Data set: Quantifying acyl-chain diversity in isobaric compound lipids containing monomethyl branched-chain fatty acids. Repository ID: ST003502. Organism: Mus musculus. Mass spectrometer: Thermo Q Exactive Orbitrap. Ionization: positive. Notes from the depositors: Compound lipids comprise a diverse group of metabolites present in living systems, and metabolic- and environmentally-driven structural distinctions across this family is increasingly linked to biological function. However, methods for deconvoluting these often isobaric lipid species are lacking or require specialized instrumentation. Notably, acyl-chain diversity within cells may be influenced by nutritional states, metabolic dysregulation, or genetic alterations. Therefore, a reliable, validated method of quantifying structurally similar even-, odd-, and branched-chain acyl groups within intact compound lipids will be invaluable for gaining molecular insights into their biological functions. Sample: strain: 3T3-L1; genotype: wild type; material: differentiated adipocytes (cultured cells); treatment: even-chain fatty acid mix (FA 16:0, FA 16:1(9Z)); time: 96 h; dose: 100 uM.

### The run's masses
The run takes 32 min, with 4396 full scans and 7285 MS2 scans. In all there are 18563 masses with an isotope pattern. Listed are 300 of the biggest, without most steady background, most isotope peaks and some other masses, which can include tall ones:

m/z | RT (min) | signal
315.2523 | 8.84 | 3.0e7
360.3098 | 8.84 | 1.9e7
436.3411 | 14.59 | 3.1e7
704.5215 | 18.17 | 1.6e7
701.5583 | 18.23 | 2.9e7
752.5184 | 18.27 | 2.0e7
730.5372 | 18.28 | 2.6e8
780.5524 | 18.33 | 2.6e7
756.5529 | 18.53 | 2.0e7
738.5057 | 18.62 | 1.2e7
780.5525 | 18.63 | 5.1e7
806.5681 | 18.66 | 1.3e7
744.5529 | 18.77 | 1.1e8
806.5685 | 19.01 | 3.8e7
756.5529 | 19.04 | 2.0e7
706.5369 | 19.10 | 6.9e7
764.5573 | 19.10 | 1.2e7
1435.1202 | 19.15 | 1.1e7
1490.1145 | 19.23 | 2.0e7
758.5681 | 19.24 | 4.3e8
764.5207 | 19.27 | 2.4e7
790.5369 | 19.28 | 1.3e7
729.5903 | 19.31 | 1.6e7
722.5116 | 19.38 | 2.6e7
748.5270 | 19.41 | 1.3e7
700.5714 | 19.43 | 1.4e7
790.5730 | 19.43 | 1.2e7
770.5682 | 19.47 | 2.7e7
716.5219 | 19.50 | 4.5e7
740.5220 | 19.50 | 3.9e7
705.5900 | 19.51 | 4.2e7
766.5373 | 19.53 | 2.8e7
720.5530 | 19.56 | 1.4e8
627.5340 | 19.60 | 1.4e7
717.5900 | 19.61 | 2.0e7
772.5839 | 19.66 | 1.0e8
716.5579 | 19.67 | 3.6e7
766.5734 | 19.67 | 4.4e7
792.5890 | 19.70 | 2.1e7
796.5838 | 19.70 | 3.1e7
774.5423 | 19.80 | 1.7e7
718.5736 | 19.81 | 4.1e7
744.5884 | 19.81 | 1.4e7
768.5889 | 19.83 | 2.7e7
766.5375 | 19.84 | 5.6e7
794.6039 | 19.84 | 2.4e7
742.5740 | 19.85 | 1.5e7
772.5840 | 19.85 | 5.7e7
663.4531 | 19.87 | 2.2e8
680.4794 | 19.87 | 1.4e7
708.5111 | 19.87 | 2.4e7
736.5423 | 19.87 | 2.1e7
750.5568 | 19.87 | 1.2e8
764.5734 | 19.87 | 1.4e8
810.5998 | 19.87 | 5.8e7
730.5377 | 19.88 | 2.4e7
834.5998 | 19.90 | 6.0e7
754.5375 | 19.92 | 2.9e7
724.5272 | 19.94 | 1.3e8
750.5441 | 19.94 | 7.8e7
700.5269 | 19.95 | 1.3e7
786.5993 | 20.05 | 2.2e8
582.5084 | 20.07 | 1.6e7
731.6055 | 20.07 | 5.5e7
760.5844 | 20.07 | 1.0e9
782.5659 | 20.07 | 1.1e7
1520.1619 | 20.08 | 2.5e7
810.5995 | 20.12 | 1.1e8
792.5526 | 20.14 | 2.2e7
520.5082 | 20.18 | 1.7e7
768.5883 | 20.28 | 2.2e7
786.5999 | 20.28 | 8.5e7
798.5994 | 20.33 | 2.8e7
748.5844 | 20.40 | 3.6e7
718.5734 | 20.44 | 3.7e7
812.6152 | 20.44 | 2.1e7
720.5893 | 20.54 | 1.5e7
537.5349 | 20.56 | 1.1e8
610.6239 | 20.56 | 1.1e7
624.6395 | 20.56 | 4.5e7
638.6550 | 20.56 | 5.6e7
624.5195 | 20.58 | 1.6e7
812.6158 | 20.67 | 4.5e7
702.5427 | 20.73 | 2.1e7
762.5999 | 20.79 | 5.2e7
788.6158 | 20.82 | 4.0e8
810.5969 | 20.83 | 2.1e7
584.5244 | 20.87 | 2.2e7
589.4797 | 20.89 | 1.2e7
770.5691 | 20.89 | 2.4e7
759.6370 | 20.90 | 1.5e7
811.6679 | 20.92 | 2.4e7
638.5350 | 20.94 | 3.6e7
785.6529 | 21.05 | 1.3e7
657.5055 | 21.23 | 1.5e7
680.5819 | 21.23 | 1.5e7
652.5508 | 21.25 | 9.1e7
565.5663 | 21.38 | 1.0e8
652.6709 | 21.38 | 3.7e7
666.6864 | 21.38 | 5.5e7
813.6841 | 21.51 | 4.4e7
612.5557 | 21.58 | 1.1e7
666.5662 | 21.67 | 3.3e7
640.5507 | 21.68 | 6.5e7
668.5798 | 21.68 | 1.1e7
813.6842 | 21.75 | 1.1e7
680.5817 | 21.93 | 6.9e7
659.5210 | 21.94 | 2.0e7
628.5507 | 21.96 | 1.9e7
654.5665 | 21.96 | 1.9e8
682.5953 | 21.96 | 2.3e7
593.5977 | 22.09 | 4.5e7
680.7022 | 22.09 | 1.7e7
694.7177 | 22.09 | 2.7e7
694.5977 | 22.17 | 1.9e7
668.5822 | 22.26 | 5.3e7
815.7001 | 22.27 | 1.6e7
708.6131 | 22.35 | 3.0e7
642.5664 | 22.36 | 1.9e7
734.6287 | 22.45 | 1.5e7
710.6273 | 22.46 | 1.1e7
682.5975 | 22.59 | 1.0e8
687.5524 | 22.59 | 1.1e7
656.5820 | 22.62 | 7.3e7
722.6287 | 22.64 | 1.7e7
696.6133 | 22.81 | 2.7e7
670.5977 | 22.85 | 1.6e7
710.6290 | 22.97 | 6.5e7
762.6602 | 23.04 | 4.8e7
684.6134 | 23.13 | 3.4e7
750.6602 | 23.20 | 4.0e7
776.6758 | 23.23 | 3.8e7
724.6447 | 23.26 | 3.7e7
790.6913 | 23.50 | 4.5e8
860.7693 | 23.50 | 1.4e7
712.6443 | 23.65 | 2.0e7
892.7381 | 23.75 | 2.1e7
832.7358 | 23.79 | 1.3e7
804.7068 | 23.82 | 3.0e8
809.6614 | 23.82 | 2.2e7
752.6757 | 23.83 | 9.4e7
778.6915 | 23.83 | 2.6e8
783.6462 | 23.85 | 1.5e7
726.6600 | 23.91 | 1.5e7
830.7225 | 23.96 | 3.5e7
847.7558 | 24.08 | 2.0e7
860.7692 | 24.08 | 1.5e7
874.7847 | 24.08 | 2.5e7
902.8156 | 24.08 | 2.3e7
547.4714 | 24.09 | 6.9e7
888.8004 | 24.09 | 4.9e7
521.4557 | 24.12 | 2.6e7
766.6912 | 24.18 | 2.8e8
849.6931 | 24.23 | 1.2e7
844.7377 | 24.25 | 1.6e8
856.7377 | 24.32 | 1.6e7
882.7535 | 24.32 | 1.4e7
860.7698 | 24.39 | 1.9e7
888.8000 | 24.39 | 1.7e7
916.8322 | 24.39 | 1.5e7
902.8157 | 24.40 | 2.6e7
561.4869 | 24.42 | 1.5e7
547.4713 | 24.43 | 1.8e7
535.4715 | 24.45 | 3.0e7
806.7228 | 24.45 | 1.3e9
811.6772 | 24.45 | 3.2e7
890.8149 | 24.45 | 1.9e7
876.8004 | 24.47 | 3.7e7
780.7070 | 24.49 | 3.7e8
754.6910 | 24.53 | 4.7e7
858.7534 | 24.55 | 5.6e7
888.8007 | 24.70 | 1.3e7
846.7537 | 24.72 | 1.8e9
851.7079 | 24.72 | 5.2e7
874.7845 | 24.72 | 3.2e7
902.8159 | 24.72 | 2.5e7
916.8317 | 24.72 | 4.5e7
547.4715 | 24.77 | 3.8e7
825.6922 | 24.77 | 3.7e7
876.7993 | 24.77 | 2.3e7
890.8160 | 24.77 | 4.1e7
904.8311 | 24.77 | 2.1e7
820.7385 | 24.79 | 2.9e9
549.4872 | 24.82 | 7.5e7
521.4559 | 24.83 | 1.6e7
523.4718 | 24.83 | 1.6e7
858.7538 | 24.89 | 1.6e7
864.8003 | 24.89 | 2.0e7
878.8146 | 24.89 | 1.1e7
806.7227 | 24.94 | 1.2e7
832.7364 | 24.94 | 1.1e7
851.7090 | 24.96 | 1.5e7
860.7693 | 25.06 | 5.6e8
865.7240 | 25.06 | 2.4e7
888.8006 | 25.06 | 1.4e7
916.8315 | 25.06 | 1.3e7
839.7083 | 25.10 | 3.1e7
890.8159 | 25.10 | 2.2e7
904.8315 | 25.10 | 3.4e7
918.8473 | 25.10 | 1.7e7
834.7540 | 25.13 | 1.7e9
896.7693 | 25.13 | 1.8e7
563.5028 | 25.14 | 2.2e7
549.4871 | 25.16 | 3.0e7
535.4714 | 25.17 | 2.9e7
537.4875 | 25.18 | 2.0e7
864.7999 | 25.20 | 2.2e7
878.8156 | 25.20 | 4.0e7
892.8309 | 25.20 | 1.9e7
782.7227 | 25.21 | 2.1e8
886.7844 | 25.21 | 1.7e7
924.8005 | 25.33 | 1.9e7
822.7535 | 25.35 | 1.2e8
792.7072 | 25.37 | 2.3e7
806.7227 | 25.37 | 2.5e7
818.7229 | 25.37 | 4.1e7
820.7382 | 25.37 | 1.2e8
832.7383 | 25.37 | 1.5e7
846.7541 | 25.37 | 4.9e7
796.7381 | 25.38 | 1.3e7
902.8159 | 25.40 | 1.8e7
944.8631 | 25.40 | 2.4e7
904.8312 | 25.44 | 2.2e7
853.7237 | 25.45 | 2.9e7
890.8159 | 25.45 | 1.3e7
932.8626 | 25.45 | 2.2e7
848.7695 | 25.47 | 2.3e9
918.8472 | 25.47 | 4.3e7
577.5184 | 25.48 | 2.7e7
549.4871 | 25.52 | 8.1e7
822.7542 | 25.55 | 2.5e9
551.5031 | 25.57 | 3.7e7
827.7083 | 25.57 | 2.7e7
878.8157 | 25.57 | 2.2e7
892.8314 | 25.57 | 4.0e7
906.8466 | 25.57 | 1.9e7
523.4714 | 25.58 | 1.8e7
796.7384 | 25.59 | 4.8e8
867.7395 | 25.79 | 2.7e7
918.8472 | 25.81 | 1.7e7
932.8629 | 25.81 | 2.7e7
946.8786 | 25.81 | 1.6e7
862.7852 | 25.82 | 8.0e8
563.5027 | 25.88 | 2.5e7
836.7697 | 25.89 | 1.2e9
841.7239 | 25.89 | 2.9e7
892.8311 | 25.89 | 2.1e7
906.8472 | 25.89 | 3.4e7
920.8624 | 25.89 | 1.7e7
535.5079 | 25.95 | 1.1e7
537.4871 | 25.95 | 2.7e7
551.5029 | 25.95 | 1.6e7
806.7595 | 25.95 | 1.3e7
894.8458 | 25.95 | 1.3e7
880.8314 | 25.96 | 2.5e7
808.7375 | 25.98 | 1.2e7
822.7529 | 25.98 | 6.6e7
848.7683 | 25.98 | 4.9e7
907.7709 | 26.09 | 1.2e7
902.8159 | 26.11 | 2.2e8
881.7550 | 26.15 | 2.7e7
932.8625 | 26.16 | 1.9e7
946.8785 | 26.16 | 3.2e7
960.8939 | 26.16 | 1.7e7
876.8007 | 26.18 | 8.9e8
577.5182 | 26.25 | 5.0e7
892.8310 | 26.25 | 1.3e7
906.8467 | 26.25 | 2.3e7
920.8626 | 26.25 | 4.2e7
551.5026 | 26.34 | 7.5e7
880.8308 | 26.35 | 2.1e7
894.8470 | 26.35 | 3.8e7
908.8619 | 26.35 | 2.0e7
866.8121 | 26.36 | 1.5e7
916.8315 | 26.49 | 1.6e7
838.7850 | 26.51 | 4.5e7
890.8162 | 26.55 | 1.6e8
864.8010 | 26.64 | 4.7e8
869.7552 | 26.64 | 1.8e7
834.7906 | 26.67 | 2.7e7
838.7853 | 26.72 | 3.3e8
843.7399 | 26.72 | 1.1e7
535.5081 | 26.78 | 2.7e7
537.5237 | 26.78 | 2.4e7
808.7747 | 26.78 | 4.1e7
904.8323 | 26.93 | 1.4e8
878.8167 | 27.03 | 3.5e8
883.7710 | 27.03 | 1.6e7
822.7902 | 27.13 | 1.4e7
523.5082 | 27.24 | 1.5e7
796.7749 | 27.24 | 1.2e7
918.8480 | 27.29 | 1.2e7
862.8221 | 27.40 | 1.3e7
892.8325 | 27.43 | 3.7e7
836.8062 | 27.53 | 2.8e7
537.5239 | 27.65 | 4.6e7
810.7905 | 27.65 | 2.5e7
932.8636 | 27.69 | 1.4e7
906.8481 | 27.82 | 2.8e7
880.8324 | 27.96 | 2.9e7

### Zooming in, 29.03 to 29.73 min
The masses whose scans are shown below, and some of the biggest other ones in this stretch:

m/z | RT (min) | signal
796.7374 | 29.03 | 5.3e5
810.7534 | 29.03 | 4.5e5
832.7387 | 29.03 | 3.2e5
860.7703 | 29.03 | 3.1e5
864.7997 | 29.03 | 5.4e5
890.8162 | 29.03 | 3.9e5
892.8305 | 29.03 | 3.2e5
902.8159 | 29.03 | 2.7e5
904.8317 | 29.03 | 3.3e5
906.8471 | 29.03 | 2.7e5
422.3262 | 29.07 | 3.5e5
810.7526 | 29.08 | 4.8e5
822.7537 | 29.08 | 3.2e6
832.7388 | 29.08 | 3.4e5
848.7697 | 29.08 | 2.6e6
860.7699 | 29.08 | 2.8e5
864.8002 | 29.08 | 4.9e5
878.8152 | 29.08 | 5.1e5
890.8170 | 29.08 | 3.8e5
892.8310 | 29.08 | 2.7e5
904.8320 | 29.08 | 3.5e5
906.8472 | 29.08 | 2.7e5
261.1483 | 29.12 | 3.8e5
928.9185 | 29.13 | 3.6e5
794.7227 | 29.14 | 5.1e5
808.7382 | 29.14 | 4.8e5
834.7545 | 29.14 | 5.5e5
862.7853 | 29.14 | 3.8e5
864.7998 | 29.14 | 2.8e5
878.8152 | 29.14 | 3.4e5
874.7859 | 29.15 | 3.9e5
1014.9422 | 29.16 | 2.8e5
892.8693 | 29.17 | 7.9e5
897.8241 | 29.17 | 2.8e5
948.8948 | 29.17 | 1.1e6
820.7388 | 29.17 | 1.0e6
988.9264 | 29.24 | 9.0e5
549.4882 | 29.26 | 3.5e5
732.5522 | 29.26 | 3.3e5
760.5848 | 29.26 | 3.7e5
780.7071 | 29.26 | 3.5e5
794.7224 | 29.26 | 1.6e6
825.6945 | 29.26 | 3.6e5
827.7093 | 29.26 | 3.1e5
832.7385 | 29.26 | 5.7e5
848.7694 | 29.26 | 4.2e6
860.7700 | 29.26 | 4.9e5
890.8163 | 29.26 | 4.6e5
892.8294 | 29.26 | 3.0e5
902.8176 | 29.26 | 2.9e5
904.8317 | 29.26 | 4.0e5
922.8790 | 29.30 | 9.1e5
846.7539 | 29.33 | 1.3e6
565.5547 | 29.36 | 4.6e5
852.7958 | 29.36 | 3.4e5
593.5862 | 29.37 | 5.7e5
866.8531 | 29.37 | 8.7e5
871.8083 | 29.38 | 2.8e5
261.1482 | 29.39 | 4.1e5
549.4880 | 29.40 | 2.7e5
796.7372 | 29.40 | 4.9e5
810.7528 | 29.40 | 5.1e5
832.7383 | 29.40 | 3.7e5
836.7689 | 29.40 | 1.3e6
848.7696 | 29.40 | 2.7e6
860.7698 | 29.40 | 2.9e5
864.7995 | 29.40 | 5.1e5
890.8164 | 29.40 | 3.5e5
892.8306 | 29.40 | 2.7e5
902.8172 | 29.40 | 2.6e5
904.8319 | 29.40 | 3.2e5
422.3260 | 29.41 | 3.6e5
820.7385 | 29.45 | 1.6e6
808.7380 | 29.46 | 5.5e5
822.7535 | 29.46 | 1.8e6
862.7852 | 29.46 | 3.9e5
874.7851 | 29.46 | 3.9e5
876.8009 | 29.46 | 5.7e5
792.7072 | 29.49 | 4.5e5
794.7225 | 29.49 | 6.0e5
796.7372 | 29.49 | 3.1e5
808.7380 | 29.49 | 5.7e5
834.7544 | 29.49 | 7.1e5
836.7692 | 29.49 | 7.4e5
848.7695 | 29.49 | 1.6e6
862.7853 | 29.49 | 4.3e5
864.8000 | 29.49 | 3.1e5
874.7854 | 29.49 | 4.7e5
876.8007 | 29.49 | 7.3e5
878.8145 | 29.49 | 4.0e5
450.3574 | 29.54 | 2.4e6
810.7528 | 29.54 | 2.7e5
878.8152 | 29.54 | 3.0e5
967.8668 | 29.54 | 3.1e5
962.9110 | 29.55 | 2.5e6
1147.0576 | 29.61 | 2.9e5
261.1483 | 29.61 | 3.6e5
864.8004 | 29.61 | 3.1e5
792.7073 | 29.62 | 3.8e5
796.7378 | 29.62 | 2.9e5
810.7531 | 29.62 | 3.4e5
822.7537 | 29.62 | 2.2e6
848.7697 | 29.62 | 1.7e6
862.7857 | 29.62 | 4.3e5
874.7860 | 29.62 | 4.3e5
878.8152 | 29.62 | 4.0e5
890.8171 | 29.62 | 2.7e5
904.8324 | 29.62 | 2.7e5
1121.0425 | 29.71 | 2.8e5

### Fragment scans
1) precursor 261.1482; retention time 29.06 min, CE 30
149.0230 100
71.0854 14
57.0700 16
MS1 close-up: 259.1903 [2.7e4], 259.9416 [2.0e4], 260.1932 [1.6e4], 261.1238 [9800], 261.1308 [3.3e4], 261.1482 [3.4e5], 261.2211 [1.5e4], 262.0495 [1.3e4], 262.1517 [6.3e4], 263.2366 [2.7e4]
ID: Composition C16H21O3+; not identified further. Confidence 1.00. Likely class: Benzene and substituted derivatives.
Peaks: 149.0230 C8H5O3+; 71.0854 C5H11+; 57.0700 C4H9+

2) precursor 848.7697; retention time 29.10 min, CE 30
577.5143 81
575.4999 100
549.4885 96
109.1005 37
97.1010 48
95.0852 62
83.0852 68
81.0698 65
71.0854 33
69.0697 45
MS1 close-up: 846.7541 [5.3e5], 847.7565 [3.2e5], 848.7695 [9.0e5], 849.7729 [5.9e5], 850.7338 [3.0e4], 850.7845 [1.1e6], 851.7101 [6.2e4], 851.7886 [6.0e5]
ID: [M+NH4]+ of TG 50:2, C53H98O6 (rule-based lipid annotation).
Peaks: 575.4999 C37H67O4+; 109.1005 C8H13+; 97.1010 C7H13+; 95.0852 C7H11+; 83.0852 C6H11+; 81.0698 C6H9+; 71.0854 C5H11+; 69.0697 C5H9+

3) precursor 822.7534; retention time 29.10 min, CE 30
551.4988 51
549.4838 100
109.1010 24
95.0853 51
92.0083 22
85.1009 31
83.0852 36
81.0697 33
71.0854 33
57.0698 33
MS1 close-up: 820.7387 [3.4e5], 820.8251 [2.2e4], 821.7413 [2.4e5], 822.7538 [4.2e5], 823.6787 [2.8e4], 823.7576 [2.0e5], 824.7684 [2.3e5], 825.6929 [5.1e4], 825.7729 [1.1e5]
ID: [M+NH4]+ of TG 48:1, C51H96O6 (rule-based lipid annotation). Sum composition; the individual chains are not resolved.
Peaks: 109.1010 C8H13+; 95.0853 C7H11+; 85.1009 C6H13+; 83.0852 C6H11+; 81.0697 C6H9+; 71.0854 C5H11+; 57.0698 C4H9+

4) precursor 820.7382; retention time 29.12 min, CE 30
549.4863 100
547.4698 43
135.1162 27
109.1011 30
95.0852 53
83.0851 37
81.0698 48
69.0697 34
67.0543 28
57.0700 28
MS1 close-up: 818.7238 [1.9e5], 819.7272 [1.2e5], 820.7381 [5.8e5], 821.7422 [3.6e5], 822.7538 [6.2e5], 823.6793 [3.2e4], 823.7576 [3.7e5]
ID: Lipid: TG 48:2 (C51H94O6, [M+NH4]+).
Peaks: 549.4863 C35H65O4+; 547.4698 C35H63O4+; 135.1162 C10H15+; 109.1011 C8H13+; 95.0852 C7H11+; 83.0851 C6H11+; 81.0698 C6H9+; 69.0697 C5H9+; 67.0543 C5H7+; 57.0700 C4H9+

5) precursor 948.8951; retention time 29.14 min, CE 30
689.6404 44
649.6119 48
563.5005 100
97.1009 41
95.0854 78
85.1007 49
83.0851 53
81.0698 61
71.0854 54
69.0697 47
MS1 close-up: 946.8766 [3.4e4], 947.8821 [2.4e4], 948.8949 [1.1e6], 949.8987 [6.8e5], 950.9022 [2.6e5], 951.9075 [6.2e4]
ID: Composition C60H118NO6+; not identified further. Confidence 0.99. Likely class: Glycerolipids.
Peaks: 689.6404 C45H85O4+; 649.6119 C42H81O4+; 563.5005 C36H67O4+; 97.1009 C7H13+; 95.0854 C7H11+; 85.1007 C6H13+; 83.0851 C6H11+; 81.0698 C6H9+; 71.0854 C5H11+; 69.0697 C5H9+

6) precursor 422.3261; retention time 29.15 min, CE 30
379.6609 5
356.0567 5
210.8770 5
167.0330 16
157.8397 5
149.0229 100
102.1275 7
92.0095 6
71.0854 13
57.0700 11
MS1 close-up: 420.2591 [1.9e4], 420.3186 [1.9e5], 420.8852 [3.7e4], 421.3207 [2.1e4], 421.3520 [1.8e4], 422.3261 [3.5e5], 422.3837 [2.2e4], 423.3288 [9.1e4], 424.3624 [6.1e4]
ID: Likely formula C25H40O4 ([M+NH4]+, ion C25H44NO4+). Confidence 0.92. Likely class: Benzene and substituted derivatives.
Peaks: 167.0330 C8H7O4+; 149.0229 C8H5O3+; 71.0854 C5H11+; 57.0700 C4H9+

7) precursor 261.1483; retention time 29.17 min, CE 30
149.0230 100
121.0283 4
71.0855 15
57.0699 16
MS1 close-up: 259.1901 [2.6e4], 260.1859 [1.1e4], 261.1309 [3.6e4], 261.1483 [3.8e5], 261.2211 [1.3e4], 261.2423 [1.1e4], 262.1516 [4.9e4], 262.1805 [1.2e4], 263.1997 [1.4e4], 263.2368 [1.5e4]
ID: Composition C16H21O3+; not identified further. Confidence 1.00.
Peaks: 149.0230 C8H5O3+; 121.0283 C7H5O2+; 71.0855 C5H11+; 57.0699 C4H9+

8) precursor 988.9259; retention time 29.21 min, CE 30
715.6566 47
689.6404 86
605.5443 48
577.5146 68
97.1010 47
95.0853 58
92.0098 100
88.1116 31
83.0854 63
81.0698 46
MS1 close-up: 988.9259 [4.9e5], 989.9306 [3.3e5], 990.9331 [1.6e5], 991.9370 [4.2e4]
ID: Composition C63H122NO6+; not identified further. Confidence 0.99. Likely class: Glycerolipids.
Peaks: 715.6566 C47H87O4+; 689.6404 C45H85O4+; 97.1010 C7H13+; 95.0853 C7H11+; 83.0854 C6H11+; 81.0698 C6H9+

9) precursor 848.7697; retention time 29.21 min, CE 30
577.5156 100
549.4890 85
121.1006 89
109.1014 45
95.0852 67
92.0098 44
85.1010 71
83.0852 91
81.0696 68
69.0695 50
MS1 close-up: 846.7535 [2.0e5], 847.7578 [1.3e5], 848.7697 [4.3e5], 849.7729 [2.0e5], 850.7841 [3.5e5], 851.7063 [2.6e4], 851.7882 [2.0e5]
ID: Composition C53H102NO6+; not identified further. Confidence 1.00. Likely class: Glycerolipids.
Peaks: 577.5156 C37H69O4+; 121.1006 C9H13+; 109.1014 C8H13+; 95.0852 C7H11+; 85.1010 C6H13+; 83.0852 C6H11+; 81.0696 C6H9+; 69.0695 C5H9+

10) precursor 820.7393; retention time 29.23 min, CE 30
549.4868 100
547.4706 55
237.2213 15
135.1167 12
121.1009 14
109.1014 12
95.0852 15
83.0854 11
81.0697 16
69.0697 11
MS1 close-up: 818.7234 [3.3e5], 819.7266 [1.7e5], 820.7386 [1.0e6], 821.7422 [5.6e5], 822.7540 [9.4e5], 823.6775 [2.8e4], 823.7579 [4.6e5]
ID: [M+NH4]+ of TG 48:2, C51H94O6 (rule-based lipid annotation). Only the total of carbons and double bonds is known.
Peaks: 549.4868 C35H65O4+; 547.4706 C35H63O4+; 237.2213 C16H29O+; 135.1167 C10H15+; 121.1009 C9H13+; 109.1014 C8H13+; 95.0852 C7H11+; 83.0854 C6H11+; 81.0697 C6H9+; 69.0697 C5H9+

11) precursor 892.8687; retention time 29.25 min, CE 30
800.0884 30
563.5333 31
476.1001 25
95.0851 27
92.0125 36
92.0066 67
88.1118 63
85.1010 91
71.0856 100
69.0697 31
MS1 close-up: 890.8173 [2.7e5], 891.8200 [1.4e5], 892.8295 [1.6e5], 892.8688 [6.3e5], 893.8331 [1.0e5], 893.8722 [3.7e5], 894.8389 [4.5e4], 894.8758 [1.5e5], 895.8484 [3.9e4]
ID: Ion formula probably C57H114NO5+. Confidence 0.81. Likely class: Glycerolipids.
Peaks: 95.0851 C7H11+; 85.1010 C6H13+; 71.0856 C5H11+; 69.0697 C5H9+

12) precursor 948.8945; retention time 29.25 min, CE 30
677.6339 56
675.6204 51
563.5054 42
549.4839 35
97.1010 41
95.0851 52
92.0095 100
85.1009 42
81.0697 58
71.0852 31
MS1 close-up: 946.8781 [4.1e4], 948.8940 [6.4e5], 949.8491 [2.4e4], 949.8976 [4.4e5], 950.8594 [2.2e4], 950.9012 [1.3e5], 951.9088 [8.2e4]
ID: Ion formula probably C60H118NO6+.
Peaks: 97.1010 C7H13+; 95.0851 C7H11+; 85.1009 C6H13+; 81.0697 C6H9+; 71.0852 C5H11+

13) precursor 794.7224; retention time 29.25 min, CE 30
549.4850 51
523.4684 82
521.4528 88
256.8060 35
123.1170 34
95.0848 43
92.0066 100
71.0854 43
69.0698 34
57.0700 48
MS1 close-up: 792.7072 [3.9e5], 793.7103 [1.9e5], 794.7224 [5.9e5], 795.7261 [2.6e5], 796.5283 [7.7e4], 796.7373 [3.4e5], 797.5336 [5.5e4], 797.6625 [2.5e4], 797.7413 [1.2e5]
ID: Level 3: TG 46:1 | C49H92O6 | [M+NH4]+.
Peaks: 549.4850 C35H65O4+; 123.1170 C9H15+; 95.0848 C7H11+; 71.0854 C5H11+; 69.0698 C5H9+; 57.0700 C4H9+

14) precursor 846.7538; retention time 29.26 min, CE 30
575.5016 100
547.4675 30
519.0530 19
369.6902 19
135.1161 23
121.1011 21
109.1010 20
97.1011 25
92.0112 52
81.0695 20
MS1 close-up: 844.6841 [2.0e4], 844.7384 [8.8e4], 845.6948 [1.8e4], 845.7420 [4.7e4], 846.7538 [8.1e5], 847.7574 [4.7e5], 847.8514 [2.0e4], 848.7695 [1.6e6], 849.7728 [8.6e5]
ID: Likely formula C53H96O6 ([M+NH4]+, ion C53H100NO6+). Confidence 1.00. Likely class: Glycerolipids.
Peaks: 575.5016 C37H67O4+; 135.1161 C10H15+; 121.1011 C9H13+; 109.1010 C8H13+; 97.1011 C7H13+; 81.0695 C6H9+

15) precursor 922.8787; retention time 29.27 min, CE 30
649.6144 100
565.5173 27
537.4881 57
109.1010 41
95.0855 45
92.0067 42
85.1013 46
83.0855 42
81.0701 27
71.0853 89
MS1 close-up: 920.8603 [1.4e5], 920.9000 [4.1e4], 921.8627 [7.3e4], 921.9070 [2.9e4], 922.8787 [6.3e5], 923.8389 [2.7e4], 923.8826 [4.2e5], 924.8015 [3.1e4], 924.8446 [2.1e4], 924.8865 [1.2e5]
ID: triacylglycerol; TG 55:0; C58H112O6; [M+NH4]+. Sum composition; the individual chains are not resolved.
Peaks: 565.5173 C36H69O4+; 537.4881 C34H65O4+; 109.1010 C8H13+; 95.0855 C7H11+; 85.1013 C6H13+; 83.0855 C6H11+; 81.0701 C6H9+; 71.0853 C5H11+

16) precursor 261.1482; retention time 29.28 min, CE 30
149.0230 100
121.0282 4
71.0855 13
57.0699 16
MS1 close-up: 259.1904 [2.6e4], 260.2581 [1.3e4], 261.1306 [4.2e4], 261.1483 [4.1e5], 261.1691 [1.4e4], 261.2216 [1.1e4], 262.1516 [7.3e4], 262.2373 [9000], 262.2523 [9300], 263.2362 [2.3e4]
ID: Composition C16H21O3+; not identified further. Confidence 1.00. Likely class: Benzene and substituted derivatives.
Peaks: 149.0230 C8H5O3+; 121.0282 C7H5O2+; 71.0855 C5H11+; 57.0699 C4H9+

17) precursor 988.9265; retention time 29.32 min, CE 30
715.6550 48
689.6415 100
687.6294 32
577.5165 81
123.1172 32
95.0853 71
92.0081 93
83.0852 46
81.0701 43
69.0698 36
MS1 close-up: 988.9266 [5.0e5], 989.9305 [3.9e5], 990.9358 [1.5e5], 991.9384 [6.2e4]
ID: triacylglycerol; TG 60:2; C63H118O6; [M+NH4]+.
Peaks: 689.6415 C45H85O4+; 577.5165 C37H69O4+; 123.1172 C9H15+; 95.0853 C7H11+; 83.0852 C6H11+; 81.0701 C6H9+; 69.0698 C5H9+

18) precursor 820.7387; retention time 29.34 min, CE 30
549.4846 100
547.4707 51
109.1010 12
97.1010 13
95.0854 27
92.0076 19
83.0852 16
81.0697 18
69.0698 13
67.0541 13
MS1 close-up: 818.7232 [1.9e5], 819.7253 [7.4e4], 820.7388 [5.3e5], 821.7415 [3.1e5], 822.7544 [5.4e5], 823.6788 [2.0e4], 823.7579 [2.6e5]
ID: Lipid: TG 48:2 (C51H94O6, [M+NH4]+). Only the total of carbons and double bonds is known.
Peaks: 549.4846 C35H65O4+; 547.4707 C35H63O4+; 109.1010 C8H13+; 97.1010 C7H13+; 95.0854 C7H11+; 83.0852 C6H11+; 81.0697 C6H9+; 69.0698 C5H9+; 67.0541 C5H7+

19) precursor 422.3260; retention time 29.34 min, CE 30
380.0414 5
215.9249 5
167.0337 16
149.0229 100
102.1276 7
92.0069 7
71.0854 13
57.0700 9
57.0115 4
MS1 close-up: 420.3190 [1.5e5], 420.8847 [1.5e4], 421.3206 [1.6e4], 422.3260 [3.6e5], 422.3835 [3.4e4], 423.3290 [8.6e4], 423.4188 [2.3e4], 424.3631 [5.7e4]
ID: Likely formula C25H40O4 ([M+NH4]+, ion C25H44NO4+). Confidence 0.93. Likely class: Benzene and substituted derivatives.
Peaks: 167.0337 C8H7O4+; 149.0229 C8H5O3+; 71.0854 C5H11+; 57.0700 C4H9+

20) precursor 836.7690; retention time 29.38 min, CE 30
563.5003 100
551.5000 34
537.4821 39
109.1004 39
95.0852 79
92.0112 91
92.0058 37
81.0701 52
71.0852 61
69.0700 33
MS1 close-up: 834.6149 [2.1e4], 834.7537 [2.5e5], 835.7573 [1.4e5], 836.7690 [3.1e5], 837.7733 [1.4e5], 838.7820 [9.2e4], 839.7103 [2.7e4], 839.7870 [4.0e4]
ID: triacylglycerol; TG 49:1; C52H98O6; [M+NH4]+. Sum composition; the individual chains are not resolved.
Peaks: 563.5003 C36H67O4+; 551.5000 C35H67O4+; 109.1004 C8H13+; 95.0852 C7H11+; 81.0701 C6H9+; 71.0852 C5H11+; 69.0700 C5H9+

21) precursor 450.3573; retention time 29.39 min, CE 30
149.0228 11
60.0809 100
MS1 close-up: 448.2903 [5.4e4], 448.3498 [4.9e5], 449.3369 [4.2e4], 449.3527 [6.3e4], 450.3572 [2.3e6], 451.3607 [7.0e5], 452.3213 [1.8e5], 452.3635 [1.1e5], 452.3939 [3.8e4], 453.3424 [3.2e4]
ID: Composition C27H48NO4+; not identified further. Confidence 0.97.
Peaks: 149.0228 C8H5O3+; 60.0809 C3H10N+

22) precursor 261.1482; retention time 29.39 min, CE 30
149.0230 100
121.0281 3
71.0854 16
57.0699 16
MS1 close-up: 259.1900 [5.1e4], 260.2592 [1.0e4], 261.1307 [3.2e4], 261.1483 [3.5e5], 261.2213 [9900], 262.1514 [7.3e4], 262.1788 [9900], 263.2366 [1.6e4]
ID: Composition C16H21O3+; not identified further. Confidence 1.00. Likely class: Benzene and substituted derivatives.
Peaks: 149.0230 C8H5O3+; 71.0854 C5H11+; 57.0699 C4H9+

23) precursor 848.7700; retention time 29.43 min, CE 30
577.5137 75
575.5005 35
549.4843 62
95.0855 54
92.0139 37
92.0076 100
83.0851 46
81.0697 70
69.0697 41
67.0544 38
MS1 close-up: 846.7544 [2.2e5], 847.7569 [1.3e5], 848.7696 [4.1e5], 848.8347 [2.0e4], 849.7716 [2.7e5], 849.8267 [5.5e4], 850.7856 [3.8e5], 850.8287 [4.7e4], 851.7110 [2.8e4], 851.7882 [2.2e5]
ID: triacylglycerol; TG 50:2; C53H98O6; [M+NH4]+. Only the total of carbons and double bonds is known.
Peaks: 575.5005 C37H67O4+; 95.0855 C7H11+; 83.0851 C6H11+; 81.0697 C6H9+; 69.0697 C5H9+; 67.0544 C5H7+

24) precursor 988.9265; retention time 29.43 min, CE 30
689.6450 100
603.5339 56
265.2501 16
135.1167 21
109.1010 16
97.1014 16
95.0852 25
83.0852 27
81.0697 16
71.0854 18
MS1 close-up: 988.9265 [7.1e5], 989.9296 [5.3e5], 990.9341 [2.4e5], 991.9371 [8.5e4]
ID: Level 3: TG 60:2 | C63H118O6 | [M+NH4]+.
Peaks: 603.5339 C39H71O4+; 135.1167 C10H15+; 109.1010 C8H13+; 97.1014 C7H13+; 95.0852 C7H11+; 83.0852 C6H11+; 81.0697 C6H9+; 71.0854 C5H11+

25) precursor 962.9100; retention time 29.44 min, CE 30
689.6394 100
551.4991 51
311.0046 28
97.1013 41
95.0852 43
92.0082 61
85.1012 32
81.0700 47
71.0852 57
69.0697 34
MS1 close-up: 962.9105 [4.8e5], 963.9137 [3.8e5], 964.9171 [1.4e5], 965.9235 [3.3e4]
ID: Lipid: TG 58:1 (C61H116O6, [M+NH4]+). Sum composition; the individual chains are not resolved.
Peaks: 97.1013 C7H13+; 95.0852 C7H11+; 85.1012 C6H13+; 81.0700 C6H9+; 71.0852 C5H11+; 69.0697 C5H9+

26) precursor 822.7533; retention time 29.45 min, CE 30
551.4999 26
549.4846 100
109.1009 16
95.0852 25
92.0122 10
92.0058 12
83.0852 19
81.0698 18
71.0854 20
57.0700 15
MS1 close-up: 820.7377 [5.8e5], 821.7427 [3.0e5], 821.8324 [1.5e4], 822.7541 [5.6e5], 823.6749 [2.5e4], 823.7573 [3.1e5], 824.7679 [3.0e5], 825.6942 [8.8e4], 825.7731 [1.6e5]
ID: Level 3: TG 48:1 | C51H96O6 | [M+NH4]+. Only the total of carbons and double bonds is known.
Peaks: 549.4846 C35H65O4+; 109.1009 C8H13+; 95.0852 C7H11+; 83.0852 C6H11+; 81.0698 C6H9+; 71.0854 C5H11+; 57.0700 C4H9+

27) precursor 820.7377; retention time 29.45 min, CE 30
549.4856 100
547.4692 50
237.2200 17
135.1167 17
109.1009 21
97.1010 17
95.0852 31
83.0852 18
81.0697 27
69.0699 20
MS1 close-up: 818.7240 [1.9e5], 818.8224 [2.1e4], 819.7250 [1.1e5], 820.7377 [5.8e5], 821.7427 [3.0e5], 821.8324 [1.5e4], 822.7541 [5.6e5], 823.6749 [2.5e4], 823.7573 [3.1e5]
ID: [M+NH4]+ of TG 48:2, C51H94O6 (rule-based lipid annotation). Sum composition; the individual chains are not resolved.
Peaks: 549.4856 C35H65O4+; 547.4692 C35H63O4+; 237.2200 C16H29O+; 135.1167 C10H15+; 109.1009 C8H13+; 97.1010 C7H13+; 95.0852 C7H11+; 83.0852 C6H11+; 81.0697 C6H9+; 69.0699 C5H9+

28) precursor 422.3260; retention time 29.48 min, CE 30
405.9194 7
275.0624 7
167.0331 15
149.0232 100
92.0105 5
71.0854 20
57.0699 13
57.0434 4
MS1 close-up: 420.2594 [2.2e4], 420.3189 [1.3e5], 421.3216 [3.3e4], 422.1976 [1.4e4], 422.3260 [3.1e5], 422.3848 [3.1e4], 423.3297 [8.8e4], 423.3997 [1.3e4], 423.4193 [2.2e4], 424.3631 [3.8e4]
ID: Likely formula C25H40O4 ([M+NH4]+, ion C25H44NO4+). Confidence 0.93. Likely class: Benzene and substituted derivatives.
Peaks: 167.0331 C8H7O4+; 149.0232 C8H5O3+; 71.0854 C5H11+; 57.0699 C4H9+

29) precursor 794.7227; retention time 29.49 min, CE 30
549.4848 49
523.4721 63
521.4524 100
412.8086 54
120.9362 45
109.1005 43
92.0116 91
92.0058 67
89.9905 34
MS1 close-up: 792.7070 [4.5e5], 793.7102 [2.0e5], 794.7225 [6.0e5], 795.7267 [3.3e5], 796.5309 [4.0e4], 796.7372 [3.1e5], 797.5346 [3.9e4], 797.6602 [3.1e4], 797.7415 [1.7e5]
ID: triacylglycerol; TG 46:1; C49H92O6; [M+NH4]+. Sum composition; the individual chains are not resolved.
Peaks: 549.4848 C35H65O4+; 523.4721 C33H63O4+; 109.1005 C8H13+

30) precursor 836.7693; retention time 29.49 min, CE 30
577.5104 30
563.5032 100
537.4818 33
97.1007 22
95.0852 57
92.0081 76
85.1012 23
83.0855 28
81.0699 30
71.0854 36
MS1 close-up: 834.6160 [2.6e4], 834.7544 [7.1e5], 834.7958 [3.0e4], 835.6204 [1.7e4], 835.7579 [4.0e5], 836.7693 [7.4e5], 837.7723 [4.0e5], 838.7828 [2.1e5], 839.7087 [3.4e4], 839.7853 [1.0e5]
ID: Composition C52H102NO6+; not identified further. Confidence 1.00. Likely class: Glycerolipids.
Peaks: 563.5032 C36H67O4+; 97.1007 C7H13+; 95.0852 C7H11+; 85.1012 C6H13+; 83.0855 C6H11+; 81.0699 C6H9+; 71.0854 C5H11+

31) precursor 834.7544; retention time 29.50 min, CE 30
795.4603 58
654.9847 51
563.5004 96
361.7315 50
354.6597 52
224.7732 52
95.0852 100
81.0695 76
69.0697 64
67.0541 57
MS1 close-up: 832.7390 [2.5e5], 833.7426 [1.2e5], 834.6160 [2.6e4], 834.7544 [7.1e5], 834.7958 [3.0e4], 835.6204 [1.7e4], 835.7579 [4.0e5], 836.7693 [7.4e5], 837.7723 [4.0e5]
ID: Ion formula probably C52H100NO6+.
Peaks: 563.5004 C36H67O4+; 95.0852 C7H11+; 81.0695 C6H9+; 69.0697 C5H9+; 67.0541 C5H7+

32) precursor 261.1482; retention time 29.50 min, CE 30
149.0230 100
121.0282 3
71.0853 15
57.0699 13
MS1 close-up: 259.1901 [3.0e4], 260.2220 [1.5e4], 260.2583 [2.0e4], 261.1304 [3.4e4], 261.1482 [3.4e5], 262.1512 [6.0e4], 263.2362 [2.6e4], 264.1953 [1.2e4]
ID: Composition C16H21O3+; not identified further. Confidence 1.00. Likely class: Benzene and substituted derivatives.
Peaks: 149.0230 C8H5O3+; 71.0853 C5H11+; 57.0699 C4H9+

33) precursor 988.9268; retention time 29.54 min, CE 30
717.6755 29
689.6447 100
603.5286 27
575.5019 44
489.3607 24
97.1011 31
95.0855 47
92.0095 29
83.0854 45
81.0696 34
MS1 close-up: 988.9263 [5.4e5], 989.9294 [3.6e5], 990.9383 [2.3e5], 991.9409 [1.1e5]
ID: Level 3: TG 60:2 | C63H118O6 | [M+NH4]+. Sum composition; the individual chains are not resolved.
Peaks: 717.6755 C47H89O4+; 689.6447 C45H85O4+; 575.5019 C37H67O4+; 97.1011 C7H13+; 95.0855 C7H11+; 83.0854 C6H11+; 81.0696 C6H9+

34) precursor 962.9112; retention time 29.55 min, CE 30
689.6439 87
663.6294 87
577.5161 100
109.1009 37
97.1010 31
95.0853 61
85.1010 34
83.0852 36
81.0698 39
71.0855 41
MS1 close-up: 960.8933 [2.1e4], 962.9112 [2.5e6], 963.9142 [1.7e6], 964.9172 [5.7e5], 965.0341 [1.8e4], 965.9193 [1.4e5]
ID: Lipid: TG 58:1 (C61H116O6, [M+NH4]+). Sum composition; the individual chains are not resolved.
Peaks: 689.6439 C45H85O4+; 577.5161 C37H69O4+; 109.1009 C8H13+; 97.1010 C7H13+; 95.0853 C7H11+; 85.1010 C6H13+; 83.0852 C6H11+; 81.0698 C6H9+; 71.0855 C5H11+

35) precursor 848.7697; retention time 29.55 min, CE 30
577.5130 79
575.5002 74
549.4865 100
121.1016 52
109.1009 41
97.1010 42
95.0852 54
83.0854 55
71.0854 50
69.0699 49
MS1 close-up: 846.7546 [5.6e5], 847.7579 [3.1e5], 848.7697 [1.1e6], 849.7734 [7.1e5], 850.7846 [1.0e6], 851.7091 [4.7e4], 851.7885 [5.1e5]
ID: Likely formula C53H98O6 ([M+NH4]+, ion C53H102NO6+). Confidence 0.95. Likely class: Glycerolipids.
Peaks: 575.5002 C37H67O4+; 549.4865 C35H65O4+; 121.1016 C9H13+; 109.1009 C8H13+; 97.1010 C7H13+; 95.0852 C7H11+; 83.0854 C6H11+; 71.0854 C5H11+; 69.0699 C5H9+

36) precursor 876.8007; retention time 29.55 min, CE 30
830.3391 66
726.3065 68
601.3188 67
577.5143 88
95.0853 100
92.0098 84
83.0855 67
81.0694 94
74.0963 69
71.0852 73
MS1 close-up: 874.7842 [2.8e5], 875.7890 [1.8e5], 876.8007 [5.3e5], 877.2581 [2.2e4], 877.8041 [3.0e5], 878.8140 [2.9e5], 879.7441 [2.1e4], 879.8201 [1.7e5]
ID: Ion formula probably C55H106NO6+.

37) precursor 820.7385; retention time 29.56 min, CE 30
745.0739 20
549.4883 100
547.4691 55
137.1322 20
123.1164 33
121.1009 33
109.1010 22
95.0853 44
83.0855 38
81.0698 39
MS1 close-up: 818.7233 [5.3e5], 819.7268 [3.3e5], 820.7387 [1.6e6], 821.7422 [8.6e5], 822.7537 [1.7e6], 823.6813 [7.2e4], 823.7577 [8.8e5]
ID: [M+NH4]+ of TG 48:2, C51H94O6 (rule-based lipid annotation).
Peaks: 547.4691 C35H63O4+; 137.1322 C10H17+; 123.1164 C9H15+; 121.1009 C9H13+; 109.1010 C8H13+; 95.0853 C7H11+; 83.0855 C6H11+; 81.0698 C6H9+

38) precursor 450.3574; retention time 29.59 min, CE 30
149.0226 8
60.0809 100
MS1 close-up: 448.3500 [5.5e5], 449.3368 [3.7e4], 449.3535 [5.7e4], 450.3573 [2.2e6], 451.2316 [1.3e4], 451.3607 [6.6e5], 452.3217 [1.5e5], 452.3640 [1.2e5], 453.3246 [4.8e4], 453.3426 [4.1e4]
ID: Ion formula probably C27H48NO4+. Confidence 0.56.
Peaks: 149.0226 C8H5O3+; 60.0809 C3H10N+

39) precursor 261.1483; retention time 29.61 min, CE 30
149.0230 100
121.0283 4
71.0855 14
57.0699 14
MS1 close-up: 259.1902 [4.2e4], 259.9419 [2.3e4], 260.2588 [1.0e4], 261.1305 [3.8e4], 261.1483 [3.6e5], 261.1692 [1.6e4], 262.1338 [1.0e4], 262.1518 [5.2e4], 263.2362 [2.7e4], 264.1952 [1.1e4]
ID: Composition C16H21O3+; not identified further. Confidence 1.00. Likely class: Benzene and substituted derivatives.
Peaks: 149.0230 C8H5O3+; 71.0855 C5H11+; 57.0699 C4H9+

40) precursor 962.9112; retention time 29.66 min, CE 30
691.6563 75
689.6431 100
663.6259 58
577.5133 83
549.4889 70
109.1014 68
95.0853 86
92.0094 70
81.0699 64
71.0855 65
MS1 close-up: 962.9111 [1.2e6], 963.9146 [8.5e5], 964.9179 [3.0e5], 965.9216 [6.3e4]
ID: [M+NH4]+ of TG 58:1, C61H116O6 (rule-based lipid annotation). Only the total of carbons and double bonds is known.
Peaks: 691.6563 C45H87O4+; 689.6431 C45H85O4+; 663.6259 C43H83O4+; 109.1014 C8H13+; 95.0853 C7H11+; 81.0699 C6H9+; 71.0855 C5H11+

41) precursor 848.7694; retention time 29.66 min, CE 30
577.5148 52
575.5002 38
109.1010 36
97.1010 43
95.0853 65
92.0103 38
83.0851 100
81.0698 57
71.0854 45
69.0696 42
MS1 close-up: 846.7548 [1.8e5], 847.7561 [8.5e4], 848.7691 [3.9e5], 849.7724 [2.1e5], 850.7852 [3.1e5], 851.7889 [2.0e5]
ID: Level 3: TG 50:2 | C53H98O6 | [M+NH4]+.
Peaks: 575.5002 C37H67O4+; 109.1010 C8H13+; 97.1010 C7H13+; 95.0853 C7H11+; 83.0851 C6H11+; 81.0698 C6H9+; 71.0854 C5H11+; 69.0696 C5H9+

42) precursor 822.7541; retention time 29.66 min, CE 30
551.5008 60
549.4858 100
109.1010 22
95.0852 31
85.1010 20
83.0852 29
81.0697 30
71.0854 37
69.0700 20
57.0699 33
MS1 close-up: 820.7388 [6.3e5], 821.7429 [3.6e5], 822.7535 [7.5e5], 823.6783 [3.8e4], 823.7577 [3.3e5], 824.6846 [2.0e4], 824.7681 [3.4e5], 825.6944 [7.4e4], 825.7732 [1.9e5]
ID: Level 3: TG 48:1 | C51H96O6 | [M+NH4]+. Sum composition; the individual chains are not resolved.
Peaks: 551.5008 C35H67O4+; 549.4858 C35H65O4+; 109.1010 C8H13+; 95.0852 C7H11+; 85.1010 C6H13+; 83.0852 C6H11+; 81.0697 C6H9+; 71.0854 C5H11+; 69.0700 C5H9+; 57.0699 C4H9+

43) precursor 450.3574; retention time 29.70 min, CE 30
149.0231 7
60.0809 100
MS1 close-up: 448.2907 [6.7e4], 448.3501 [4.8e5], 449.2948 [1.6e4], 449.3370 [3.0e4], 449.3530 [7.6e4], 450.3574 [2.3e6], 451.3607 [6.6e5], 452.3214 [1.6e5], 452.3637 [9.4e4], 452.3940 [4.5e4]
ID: Ion formula probably C27H48NO4+. Confidence 0.56.
Peaks: 149.0231 C8H5O3+; 60.0809 C3H10N+

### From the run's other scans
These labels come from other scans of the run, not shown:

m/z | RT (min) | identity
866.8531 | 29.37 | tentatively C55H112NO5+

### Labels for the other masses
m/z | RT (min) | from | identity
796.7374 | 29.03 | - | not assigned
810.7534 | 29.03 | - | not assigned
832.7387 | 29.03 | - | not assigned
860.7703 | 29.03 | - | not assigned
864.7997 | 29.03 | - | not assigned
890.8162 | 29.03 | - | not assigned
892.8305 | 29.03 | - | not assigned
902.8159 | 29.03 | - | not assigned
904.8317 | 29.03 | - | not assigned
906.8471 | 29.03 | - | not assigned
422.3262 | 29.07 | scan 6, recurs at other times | probably C25H40O4 [M+NH4]+ (perhaps background, or a peak's tail)
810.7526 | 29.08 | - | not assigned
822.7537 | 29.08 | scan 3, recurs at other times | TG 48:1, C51H96O6 [M+NH4]+ (perhaps background, or a peak's tail)
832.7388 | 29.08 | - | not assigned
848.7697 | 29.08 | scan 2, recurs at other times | TG 50:2, C53H98O6 [M+NH4]+ (perhaps background, or a peak's tail)
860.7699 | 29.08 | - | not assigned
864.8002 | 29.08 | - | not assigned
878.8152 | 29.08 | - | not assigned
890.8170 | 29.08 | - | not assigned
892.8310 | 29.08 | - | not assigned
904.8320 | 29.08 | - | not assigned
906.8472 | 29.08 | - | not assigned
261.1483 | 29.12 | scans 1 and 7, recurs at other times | C16H21O3+ (perhaps background, or a peak's tail)
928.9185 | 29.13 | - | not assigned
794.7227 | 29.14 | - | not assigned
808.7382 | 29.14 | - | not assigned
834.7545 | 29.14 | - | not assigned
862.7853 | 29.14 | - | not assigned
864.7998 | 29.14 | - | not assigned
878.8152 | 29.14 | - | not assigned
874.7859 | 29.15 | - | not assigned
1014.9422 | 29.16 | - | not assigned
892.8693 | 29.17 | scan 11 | tentatively C57H114NO5+
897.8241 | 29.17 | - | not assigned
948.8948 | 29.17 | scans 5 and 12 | C60H118NO6+
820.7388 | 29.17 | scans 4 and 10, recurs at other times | TG 48:2, C51H94O6 [M+NH4]+ (perhaps background, or a peak's tail)
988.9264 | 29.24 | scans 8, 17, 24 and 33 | TG 60:2, C63H118O6 [M+NH4]+
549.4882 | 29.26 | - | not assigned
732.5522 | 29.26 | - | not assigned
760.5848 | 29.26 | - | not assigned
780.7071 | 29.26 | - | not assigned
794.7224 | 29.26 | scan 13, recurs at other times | TG 46:1, C49H92O6 [M+NH4]+ (perhaps background, or a peak's tail)
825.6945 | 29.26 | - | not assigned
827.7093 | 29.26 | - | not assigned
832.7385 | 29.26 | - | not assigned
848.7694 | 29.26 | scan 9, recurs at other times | C53H102NO6+ (perhaps background, or a peak's tail)
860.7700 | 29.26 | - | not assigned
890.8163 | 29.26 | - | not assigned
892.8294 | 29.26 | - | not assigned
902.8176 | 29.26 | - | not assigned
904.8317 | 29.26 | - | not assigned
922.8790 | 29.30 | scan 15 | TG 55:0, C58H112O6 [M+NH4]+
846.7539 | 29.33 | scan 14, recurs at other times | probably C53H96O6 [M+NH4]+ (perhaps background, or a peak's tail)
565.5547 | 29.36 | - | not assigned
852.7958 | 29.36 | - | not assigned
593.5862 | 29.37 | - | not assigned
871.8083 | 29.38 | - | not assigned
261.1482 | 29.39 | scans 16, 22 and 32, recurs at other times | C16H21O3+ (perhaps background, or a peak's tail)
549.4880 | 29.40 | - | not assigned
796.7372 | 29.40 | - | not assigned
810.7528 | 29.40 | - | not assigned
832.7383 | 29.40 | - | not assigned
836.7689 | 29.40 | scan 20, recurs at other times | TG 49:1, C52H98O6 [M+NH4]+ (perhaps background, or a peak's tail)
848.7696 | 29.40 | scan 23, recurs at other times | TG 50:2, C53H98O6 [M+NH4]+ (perhaps background, or a peak's tail)
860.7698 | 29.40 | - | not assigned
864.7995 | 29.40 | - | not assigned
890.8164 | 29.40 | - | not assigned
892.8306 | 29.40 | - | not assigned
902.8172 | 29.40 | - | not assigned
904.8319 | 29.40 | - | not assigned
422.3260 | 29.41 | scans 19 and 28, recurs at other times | probably C25H40O4 [M+NH4]+ (perhaps background, or a peak's tail)
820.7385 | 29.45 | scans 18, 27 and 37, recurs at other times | TG 48:2, C51H94O6 [M+NH4]+ (perhaps background, or a peak's tail)
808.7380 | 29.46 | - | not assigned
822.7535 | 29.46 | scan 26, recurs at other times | TG 48:1, C51H96O6 [M+NH4]+ (perhaps background, or a peak's tail)
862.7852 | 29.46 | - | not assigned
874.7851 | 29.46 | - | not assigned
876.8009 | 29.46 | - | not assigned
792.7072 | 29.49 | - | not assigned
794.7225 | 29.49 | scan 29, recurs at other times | TG 46:1, C49H92O6 [M+NH4]+ (perhaps background, or a peak's tail)
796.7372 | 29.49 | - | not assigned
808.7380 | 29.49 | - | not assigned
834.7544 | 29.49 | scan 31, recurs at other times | tentatively C52H100NO6+ (perhaps background, or a peak's tail)
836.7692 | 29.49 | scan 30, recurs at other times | C52H102NO6+ (perhaps background, or a peak's tail)
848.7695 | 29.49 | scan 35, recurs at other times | probably C53H98O6 [M+NH4]+ (perhaps background, or a peak's tail)
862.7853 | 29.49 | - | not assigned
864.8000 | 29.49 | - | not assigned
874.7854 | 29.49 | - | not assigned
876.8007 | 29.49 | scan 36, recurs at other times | tentatively C55H106NO6+ (perhaps background, or a peak's tail)
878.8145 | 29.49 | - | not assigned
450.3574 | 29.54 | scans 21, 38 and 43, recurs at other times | C27H48NO4+ (perhaps background, or a peak's tail)
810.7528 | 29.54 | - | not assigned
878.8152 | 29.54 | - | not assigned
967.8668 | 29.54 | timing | probably [M+Na]+ of the molecule that gives 962.9110 (TG 58:1)
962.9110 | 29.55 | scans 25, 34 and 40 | TG 58:1, C61H116O6 [M+NH4]+
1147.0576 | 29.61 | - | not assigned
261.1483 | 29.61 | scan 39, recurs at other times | C16H21O3+ (perhaps background, or a peak's tail)
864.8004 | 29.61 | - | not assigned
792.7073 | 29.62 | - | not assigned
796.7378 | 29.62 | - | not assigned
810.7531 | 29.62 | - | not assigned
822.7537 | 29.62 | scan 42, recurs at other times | TG 48:1, C51H96O6 [M+NH4]+ (perhaps background, or a peak's tail)
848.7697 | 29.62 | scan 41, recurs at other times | TG 50:2, C53H98O6 [M+NH4]+ (perhaps background, or a peak's tail)
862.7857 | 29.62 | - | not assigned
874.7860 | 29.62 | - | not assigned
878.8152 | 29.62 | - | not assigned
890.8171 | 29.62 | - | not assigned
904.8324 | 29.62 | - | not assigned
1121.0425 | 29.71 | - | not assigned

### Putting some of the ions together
- At 29.55 min, 2 masses probably come from one molecule, TG 58:1 (C61H116O6): 962.9110 [M+NH4]+ and 967.8668 [M+Na]+.